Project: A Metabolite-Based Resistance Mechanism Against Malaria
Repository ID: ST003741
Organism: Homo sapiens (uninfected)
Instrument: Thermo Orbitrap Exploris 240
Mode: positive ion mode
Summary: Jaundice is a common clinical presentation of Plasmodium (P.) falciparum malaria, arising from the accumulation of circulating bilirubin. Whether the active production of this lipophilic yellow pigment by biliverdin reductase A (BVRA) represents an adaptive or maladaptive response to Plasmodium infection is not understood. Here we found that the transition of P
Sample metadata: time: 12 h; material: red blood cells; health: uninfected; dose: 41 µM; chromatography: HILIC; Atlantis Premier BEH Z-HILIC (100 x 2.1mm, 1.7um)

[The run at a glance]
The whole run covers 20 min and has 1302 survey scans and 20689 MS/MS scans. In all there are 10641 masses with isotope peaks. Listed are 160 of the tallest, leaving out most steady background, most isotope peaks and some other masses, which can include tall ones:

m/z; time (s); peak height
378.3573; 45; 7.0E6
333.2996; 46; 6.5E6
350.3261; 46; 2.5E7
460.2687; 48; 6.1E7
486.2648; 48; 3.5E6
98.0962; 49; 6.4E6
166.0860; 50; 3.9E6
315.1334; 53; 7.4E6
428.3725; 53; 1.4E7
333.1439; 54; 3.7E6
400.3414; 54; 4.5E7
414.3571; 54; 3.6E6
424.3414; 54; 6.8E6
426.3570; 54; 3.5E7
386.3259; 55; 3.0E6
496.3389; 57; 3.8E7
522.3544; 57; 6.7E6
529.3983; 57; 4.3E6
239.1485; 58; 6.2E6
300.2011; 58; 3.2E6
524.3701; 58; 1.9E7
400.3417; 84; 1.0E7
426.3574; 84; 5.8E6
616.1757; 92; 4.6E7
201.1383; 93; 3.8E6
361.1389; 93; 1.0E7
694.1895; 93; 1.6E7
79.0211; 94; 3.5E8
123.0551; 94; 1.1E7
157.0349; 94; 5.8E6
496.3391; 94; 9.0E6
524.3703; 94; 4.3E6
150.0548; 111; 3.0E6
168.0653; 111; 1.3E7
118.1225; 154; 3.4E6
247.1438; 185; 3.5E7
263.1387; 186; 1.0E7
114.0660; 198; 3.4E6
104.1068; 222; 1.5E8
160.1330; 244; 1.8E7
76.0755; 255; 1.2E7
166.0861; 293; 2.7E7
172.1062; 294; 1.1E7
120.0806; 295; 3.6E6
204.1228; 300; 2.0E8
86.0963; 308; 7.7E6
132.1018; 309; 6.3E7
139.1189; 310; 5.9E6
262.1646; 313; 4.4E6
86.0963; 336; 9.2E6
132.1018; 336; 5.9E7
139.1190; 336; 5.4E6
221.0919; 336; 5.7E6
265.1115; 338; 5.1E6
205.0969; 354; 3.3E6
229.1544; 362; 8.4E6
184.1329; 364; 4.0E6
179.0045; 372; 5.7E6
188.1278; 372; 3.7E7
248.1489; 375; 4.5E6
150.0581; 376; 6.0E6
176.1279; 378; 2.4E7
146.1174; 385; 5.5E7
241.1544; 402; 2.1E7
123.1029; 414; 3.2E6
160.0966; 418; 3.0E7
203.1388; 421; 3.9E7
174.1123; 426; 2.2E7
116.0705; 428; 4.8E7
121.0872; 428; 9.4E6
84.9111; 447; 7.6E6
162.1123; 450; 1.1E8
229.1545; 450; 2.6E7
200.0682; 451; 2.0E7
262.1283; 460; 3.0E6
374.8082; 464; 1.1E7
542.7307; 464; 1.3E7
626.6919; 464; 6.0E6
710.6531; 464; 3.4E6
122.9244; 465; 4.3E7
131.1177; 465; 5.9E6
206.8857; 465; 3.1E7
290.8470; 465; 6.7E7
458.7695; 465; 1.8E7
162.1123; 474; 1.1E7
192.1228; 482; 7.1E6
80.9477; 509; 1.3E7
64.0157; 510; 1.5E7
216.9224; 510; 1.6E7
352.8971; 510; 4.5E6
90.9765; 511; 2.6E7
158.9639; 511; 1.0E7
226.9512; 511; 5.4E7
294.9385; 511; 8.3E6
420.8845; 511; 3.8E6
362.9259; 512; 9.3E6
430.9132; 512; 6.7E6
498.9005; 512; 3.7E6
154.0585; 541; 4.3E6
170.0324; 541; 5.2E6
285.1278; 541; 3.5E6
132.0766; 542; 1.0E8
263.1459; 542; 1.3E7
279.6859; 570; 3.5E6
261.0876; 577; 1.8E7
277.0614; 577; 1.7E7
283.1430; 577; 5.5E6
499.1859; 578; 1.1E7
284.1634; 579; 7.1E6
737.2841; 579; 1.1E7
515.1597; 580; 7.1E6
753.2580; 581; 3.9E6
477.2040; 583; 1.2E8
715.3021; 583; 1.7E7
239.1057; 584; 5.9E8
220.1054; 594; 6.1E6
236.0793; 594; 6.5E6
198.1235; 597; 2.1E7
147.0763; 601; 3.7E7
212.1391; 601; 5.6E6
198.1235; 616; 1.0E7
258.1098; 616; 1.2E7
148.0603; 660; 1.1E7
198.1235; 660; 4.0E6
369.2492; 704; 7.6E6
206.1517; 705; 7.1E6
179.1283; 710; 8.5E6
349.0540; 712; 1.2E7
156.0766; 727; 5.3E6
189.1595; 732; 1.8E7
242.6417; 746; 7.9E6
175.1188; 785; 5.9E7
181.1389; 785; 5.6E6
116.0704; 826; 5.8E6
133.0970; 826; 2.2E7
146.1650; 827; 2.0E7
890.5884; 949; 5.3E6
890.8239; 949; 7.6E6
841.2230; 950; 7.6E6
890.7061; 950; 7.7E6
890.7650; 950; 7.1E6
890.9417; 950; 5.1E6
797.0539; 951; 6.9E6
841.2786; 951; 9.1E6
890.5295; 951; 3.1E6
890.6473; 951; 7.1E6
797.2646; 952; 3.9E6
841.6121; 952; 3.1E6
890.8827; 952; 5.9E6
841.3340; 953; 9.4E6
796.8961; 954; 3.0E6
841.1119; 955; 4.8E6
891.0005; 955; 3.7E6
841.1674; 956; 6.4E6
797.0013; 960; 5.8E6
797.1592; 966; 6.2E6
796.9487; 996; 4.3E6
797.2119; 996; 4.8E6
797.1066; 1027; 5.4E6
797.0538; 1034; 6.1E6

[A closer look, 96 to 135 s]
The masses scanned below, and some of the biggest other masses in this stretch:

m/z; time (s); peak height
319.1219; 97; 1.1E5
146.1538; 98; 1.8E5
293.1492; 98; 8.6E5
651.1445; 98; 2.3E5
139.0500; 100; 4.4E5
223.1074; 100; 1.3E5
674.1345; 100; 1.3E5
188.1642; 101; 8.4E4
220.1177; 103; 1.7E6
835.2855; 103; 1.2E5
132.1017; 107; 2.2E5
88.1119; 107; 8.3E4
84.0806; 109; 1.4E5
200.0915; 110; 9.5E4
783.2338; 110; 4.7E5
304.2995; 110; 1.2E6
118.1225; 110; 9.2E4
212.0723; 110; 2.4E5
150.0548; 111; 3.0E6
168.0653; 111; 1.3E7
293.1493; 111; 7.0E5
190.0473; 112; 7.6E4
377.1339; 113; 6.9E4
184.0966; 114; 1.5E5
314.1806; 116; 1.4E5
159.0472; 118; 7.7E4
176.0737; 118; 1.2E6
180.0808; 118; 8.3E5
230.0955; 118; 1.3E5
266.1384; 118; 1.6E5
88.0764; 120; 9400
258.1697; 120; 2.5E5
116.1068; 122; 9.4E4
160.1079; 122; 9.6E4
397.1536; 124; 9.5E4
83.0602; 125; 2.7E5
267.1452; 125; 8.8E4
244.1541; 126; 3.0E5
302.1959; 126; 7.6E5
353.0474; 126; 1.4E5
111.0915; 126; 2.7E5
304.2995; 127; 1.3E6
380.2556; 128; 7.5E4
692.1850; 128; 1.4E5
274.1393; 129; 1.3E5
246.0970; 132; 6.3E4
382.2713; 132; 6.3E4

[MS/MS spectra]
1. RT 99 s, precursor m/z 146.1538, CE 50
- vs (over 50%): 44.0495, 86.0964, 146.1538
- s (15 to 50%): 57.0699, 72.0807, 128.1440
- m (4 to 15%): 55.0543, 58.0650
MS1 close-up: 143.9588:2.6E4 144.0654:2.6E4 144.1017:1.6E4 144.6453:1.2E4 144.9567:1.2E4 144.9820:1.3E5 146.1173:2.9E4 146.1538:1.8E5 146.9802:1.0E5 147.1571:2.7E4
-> Likely formula C8H19NO ([M+H]+, ion C8H20NO+). Confidence 0.98. Class: Organonitrogen compounds.
Annotated peaks:
44.0495 C2H6N+
55.0543 C4H7+
57.0699 C4H9+
58.0650 C3H8N+
72.0807 C4H10N+
86.0964 C5H12N+
128.1440 C8H18N+
146.1538 C8H20NO+ precursor
Structure candidates for C8H19NO [M+H]+, most likely first:
N,N-dibutylhydroxylamine, CCCCN(O)CCCC 7%
4-(butylamino)butan-2-ol, CCCCNCCC(C)O 6%
something else 87%

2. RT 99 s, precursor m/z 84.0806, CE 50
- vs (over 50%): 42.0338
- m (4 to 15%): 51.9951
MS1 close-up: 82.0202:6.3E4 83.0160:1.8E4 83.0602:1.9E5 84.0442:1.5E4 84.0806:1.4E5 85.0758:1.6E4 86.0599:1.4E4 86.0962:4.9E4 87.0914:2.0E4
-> Composition C5H10N+; not identified further. Possibly formed in the source. Confidence 1.00.
Annotated peaks:
42.0338 C2H4N+

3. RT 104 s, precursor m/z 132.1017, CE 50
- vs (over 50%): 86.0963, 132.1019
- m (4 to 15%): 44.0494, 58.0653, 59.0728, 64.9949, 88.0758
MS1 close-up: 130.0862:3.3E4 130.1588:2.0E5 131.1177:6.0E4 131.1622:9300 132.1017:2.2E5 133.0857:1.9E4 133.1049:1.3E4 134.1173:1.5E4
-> Likely formula C6H13NO2 ([M+H]+, ion C6H14NO2+). Confidence 0.88.
Annotated peaks:
44.0494 C2H6N+
58.0653 C3H8N+
86.0963 C5H12N+
88.0758 C4H10NO+
132.1019 C6H14NO2+ precursor
Structure candidates for C6H13NO2 [M+H]+, most likely first:
Alanine betaine, CC(C(=O)[O-])[N+](C)(C)C 17%
Leucine, CC(C)CC(N)C(=O)O 6%
Isoleucine, CCC(C)C(N)C(=O)O 6%
something else 71%

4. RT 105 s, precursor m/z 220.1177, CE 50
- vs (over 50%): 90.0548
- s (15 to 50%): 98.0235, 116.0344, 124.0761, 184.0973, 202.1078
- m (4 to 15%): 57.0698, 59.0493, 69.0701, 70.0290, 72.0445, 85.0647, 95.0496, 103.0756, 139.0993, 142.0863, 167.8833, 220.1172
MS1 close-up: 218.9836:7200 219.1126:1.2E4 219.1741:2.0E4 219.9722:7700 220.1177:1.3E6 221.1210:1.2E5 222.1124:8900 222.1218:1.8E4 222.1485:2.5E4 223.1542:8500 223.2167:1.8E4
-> [M+H]+, C9H17NO5, CC(C)(CO)C(O)C(=O)NCCC(=O)O, pantothenic acid [level 2] Stereochemistry is not determined. Class: Organooxygen compounds.
Annotated peaks:
57.0698 C4H9+
59.0493 C3H7O+
69.0701 C5H9+
70.0290 C3H4NO+
72.0445 C3H6NO+
85.0647 C5H9O+
90.0548 C3H8NO2+
95.0496 C6H7O+
98.0235 C4H4NO2+
103.0756 C5H11O2+ (*C(O)C(C)(C)CO)
116.0344 C4H6NO3+ (*C(=O)NCCC(=O)O)
124.0761 C7H10NO+
142.0863 C7H12NO2+
184.0973 C9H14NO3+
202.1078 C9H16NO4+
220.1172 C9H18NO5+ precursor

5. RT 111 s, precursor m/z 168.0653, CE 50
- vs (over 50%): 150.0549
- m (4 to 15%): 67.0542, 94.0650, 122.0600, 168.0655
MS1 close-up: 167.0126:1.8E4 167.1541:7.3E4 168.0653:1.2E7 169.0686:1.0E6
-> Likely formula C8H9NO3 ([M+H]+, ion C8H10NO3+). Confidence 1.00. Class: Pyridines and derivatives.
Annotated peaks:
67.0542 C5H7+
94.0650 C6H8N+
122.0600 C7H8NO+
150.0549 C8H8NO2+
168.0655 C8H10NO3+ precursor
Structure candidates for C8H9NO3 [M+H]+, most likely first:
Pyridoxal, Cc1ncc(CO)c(C=O)c1O 15%
something else 85%

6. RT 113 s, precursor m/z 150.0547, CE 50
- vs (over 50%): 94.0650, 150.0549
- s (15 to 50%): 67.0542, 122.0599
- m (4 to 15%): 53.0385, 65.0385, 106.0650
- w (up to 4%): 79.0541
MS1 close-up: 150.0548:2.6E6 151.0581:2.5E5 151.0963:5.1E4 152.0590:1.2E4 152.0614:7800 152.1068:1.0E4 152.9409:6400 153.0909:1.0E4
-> Comes out with scan 5, and together they fit one molecule, C8H9NO3, as [M+H]+ there and [M+H-H2O]+ here. That would make the ion C8H8NO2+.
Annotated peaks:
53.0385 C4H5+
65.0385 C5H5+
67.0542 C5H7+
79.0541 C6H7+
94.0650 C6H8N+
106.0650 C7H8N+
122.0599 C7H8NO+
150.0549 C8H8NO2+ precursor

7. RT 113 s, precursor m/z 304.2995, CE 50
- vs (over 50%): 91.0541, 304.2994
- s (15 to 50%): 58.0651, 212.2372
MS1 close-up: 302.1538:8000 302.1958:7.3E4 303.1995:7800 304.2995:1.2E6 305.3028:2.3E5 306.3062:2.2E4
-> Composition C21H38N+; not identified further. Confidence 1.00. Class: Benzene and substituted derivatives.
Annotated peaks:
58.0651 C3H8N+
91.0541 C7H7+
212.2372 C14H30N+
304.2994 C21H38N+ precursor

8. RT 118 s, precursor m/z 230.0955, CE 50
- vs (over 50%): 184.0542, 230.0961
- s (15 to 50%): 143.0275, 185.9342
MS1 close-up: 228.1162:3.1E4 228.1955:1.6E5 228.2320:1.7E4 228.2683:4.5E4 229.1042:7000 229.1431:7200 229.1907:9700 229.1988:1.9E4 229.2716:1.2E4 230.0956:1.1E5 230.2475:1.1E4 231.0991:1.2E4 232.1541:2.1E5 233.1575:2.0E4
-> Composition C9H16N3O2S+; not identified further. Confidence 0.92.
Annotated peaks:
143.0275 C5H7N2OS+
184.0542 C7H10N3OS+
230.0961 C9H16N3O2S+ precursor

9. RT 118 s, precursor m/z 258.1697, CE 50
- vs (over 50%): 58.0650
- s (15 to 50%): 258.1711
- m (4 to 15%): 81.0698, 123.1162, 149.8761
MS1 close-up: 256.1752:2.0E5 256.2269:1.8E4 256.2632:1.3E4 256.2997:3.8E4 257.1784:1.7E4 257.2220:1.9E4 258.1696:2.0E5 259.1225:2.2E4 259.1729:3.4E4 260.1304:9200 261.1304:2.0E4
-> Likely formula C13H23NO4 ([M+H]+, ion C13H24NO4+). Confidence 0.99.
Annotated peaks:
58.0650 C3H8N+
81.0698 C6H9+
123.1162 C9H15+
258.1711 C13H24NO4+ precursor
Structure candidates for C13H23NO4 [M+H]+, most likely first:
4-oxo-4-(2,2,6,6-tetramethylpiperidin-4-yl)oxybutanoic acid, CC1(C)CC(OC(=O)CCC(=O)O)CC(C)(C)N1 39%
COC(=O)CC(=O)OC1CC(C)(C)NC(C)(C)C1 7%
something else 54%

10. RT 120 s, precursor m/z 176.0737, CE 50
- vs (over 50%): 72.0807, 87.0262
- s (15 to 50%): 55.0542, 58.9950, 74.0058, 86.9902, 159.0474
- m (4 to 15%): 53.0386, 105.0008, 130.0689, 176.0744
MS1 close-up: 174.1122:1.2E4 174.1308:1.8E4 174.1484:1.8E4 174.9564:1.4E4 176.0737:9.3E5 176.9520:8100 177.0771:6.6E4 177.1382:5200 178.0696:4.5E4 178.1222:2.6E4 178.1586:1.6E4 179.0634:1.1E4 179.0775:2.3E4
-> Composition C7H14NO2S+; not identified further. Confidence 1.00. Class: Carboxylic acids and derivatives.
Annotated peaks:
53.0386 C4H5+
55.0542 C4H7+
58.9950 C2H3S+
72.0807 C4H10N+
74.0058 C2H4NS+
86.9902 C3H3OS+
87.0262 C4H7S+
105.0008 C3H5O2S+
130.0689 C6H12NS+
159.0474 C7H11O2S+
176.0744 C7H14NO2S+ precursor

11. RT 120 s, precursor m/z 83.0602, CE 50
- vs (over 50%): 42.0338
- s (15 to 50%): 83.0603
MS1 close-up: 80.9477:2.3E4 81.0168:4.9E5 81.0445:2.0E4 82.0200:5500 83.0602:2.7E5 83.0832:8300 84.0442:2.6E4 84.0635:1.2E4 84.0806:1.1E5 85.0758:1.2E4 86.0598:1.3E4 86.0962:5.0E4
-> Composition C4H7N2+; not identified further. Confidence 0.95.
Annotated peaks:
42.0338 C2H4N+
83.0603 C4H7N2+ precursor

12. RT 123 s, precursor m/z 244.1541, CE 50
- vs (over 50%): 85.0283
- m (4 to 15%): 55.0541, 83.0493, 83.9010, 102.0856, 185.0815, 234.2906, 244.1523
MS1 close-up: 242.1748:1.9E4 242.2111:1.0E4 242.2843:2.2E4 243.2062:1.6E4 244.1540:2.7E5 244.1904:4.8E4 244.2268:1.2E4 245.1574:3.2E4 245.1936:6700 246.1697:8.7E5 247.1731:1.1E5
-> Composition C12H22NO4+; not identified further. Confidence 1.00. Class: Fatty Acyls.
Annotated peaks:
55.0541 C4H7+
83.0493 C5H7O+
85.0283 C4H5O2+
185.0815 C9H13O4+
244.1523 C12H22NO4+ precursor

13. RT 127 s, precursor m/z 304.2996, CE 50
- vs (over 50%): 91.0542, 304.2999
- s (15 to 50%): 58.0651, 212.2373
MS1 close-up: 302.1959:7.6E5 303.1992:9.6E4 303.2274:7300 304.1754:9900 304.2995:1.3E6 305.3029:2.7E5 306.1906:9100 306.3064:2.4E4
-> Composition C21H38N+; not identified further. Confidence 1.00. Class: Benzene and substituted derivatives.
Annotated peaks:
58.0651 C3H8N+
91.0542 C7H7+
212.2373 C14H30N+
304.2999 C21H38N+ precursor

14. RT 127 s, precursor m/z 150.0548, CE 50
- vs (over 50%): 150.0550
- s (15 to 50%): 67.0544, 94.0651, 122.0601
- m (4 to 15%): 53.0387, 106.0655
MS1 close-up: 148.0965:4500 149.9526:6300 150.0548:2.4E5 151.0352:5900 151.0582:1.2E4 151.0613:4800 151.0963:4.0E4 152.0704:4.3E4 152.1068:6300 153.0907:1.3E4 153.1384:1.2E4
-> This mass peaks at the same time as that of scan 5, and together they fit one molecule, C8H9NO3, as [M+H]+ there and [M+H-H2O]+ here. The ion is then C8H8NO2+.
Annotated peaks:
53.0387 C4H5+
67.0544 C5H7+
94.0651 C6H8N+
106.0655 C7H8N+
122.0601 C7H8NO+
150.0550 C8H8NO2+ precursor

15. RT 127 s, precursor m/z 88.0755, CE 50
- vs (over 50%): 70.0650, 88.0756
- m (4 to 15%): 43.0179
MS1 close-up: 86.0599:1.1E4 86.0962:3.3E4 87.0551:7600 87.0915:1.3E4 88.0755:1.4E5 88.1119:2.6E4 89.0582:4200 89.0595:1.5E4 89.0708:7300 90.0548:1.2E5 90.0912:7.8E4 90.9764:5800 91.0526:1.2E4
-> Composition C4H10NO+; not identified further. Possibly formed in the source. Confidence 1.00.
Annotated peaks:
43.0179 C2H3O+
70.0650 C4H8N+
88.0756 C4H10NO+ precursor

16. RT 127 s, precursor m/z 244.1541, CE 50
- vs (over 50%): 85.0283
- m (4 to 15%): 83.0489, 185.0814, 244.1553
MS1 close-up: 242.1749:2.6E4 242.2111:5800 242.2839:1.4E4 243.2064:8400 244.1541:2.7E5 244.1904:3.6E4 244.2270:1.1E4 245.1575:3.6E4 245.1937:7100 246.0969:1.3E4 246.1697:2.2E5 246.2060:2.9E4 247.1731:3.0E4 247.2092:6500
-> Composition C12H22NO4+; not identified further. Confidence 1.00. Class: Fatty Acyls.
Annotated peaks:
83.0489 C5H7O+
85.0283 C4H5O2+
185.0814 C9H13O4+
244.1553 C12H22NO4+ precursor

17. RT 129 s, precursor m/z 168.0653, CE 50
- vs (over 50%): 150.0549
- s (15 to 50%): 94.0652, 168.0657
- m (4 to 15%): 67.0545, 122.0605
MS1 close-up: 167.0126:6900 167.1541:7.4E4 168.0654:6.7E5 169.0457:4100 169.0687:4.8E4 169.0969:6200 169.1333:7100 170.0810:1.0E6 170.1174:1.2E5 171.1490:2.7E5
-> Likely formula C8H9NO3 ([M+H]+, ion C8H10NO3+). Confidence 1.00. Class: Pyridines and derivatives.
Annotated peaks:
67.0545 C5H7+
94.0652 C6H8N+
122.0605 C7H8NO+
150.0549 C8H8NO2+
168.0657 C8H10NO3+ precursor
Structure candidates for C8H9NO3 [M+H]+, most likely first:
Pyridoxal, Cc1ncc(CO)c(C=O)c1O 15%
something else 85%

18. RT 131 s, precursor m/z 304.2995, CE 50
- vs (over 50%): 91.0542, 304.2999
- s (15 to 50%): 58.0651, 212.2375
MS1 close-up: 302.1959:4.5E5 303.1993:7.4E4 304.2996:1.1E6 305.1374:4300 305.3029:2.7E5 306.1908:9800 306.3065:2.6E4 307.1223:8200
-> Composition C21H38N+; not identified further. Confidence 1.00. Class: Benzene and substituted derivatives.
Annotated peaks:
58.0651 C3H8N+
91.0542 C7H7+
212.2375 C14H30N+
304.2999 C21H38N+ precursor

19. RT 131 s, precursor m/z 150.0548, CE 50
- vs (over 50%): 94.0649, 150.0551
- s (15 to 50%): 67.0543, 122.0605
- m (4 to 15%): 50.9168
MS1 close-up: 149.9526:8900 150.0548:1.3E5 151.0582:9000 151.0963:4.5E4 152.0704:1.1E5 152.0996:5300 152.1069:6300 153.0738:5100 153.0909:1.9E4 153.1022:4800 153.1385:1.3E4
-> This mass peaks at the same time as that of scan 5, and together they fit one molecule, C8H9NO3, as [M+H]+ there and [M+H-H2O]+ here. That would make the ion C8H8NO2+.
Annotated peaks:
67.0543 C5H7+
94.0649 C6H8N+
122.0605 C7H8NO+
150.0551 C8H8NO2+ precursor

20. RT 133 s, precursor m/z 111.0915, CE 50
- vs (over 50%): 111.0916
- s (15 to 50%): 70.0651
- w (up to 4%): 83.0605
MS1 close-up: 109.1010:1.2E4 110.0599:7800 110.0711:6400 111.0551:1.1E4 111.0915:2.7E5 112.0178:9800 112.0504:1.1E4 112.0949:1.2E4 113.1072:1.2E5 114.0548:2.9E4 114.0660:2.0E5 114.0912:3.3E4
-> Composition C6H11N2+; not identified further. Confidence 1.00.
Annotated peaks:
70.0651 C4H8N+
83.0605 C4H7N2+
111.0916 C6H11N2+ precursor

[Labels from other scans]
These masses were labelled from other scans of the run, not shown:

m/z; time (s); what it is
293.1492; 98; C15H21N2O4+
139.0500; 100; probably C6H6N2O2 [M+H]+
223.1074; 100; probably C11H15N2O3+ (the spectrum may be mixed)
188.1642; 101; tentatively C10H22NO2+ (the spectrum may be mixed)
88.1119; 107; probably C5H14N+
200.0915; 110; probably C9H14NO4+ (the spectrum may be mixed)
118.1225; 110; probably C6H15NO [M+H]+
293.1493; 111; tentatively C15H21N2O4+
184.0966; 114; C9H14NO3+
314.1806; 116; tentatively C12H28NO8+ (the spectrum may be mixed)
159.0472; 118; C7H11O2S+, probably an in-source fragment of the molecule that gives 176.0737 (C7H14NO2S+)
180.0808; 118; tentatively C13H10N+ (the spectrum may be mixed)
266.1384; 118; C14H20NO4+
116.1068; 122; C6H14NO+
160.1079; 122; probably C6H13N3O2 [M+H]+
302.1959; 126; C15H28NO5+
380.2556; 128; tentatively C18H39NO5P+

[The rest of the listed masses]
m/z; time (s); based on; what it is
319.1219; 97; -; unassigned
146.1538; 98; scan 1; probably C8H19NO [M+H]+
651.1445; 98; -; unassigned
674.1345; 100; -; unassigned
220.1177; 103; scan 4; putatively pantothenic acid, C9H17NO5 [M+H]+
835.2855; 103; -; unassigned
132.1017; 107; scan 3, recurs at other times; probably C6H13NO2 [M+H]+ (perhaps background, or a peak's tail)
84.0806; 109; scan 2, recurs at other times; C5H10N+ (perhaps background, or a peak's tail)
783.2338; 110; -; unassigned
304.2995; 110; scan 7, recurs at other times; C21H38N+ (perhaps background, or a peak's tail)
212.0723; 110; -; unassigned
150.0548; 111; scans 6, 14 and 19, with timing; probably [M+H-H2O]+ of the molecule that gives 168.0653 (C8H9NO3)
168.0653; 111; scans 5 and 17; probably C8H9NO3 [M+H]+
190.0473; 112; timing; probably [M+Na]+ of the molecule that gives 168.0653 (C8H9NO3)
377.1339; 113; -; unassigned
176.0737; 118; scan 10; C7H14NO2S+
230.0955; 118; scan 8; C9H16N3O2S+
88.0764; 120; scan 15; C4H10NO+
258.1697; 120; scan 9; probably C13H23NO4 [M+H]+
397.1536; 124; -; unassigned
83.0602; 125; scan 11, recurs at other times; C4H7N2+ (perhaps background, or a peak's tail)
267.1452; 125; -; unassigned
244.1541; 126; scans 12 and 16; C12H22NO4+
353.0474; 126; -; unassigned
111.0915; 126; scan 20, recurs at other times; C6H11N2+ (perhaps background, or a peak's tail)
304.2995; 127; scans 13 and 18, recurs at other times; C21H38N+ (perhaps background, or a peak's tail)
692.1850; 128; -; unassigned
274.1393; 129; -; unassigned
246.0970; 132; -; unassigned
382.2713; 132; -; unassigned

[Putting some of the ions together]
- At 111 s, 3 masses probably come from one molecule, C8H9NO3: 168.0653 [M+H]+, 190.0473 [M+Na]+ and 150.0548 [M+H-H2O]+.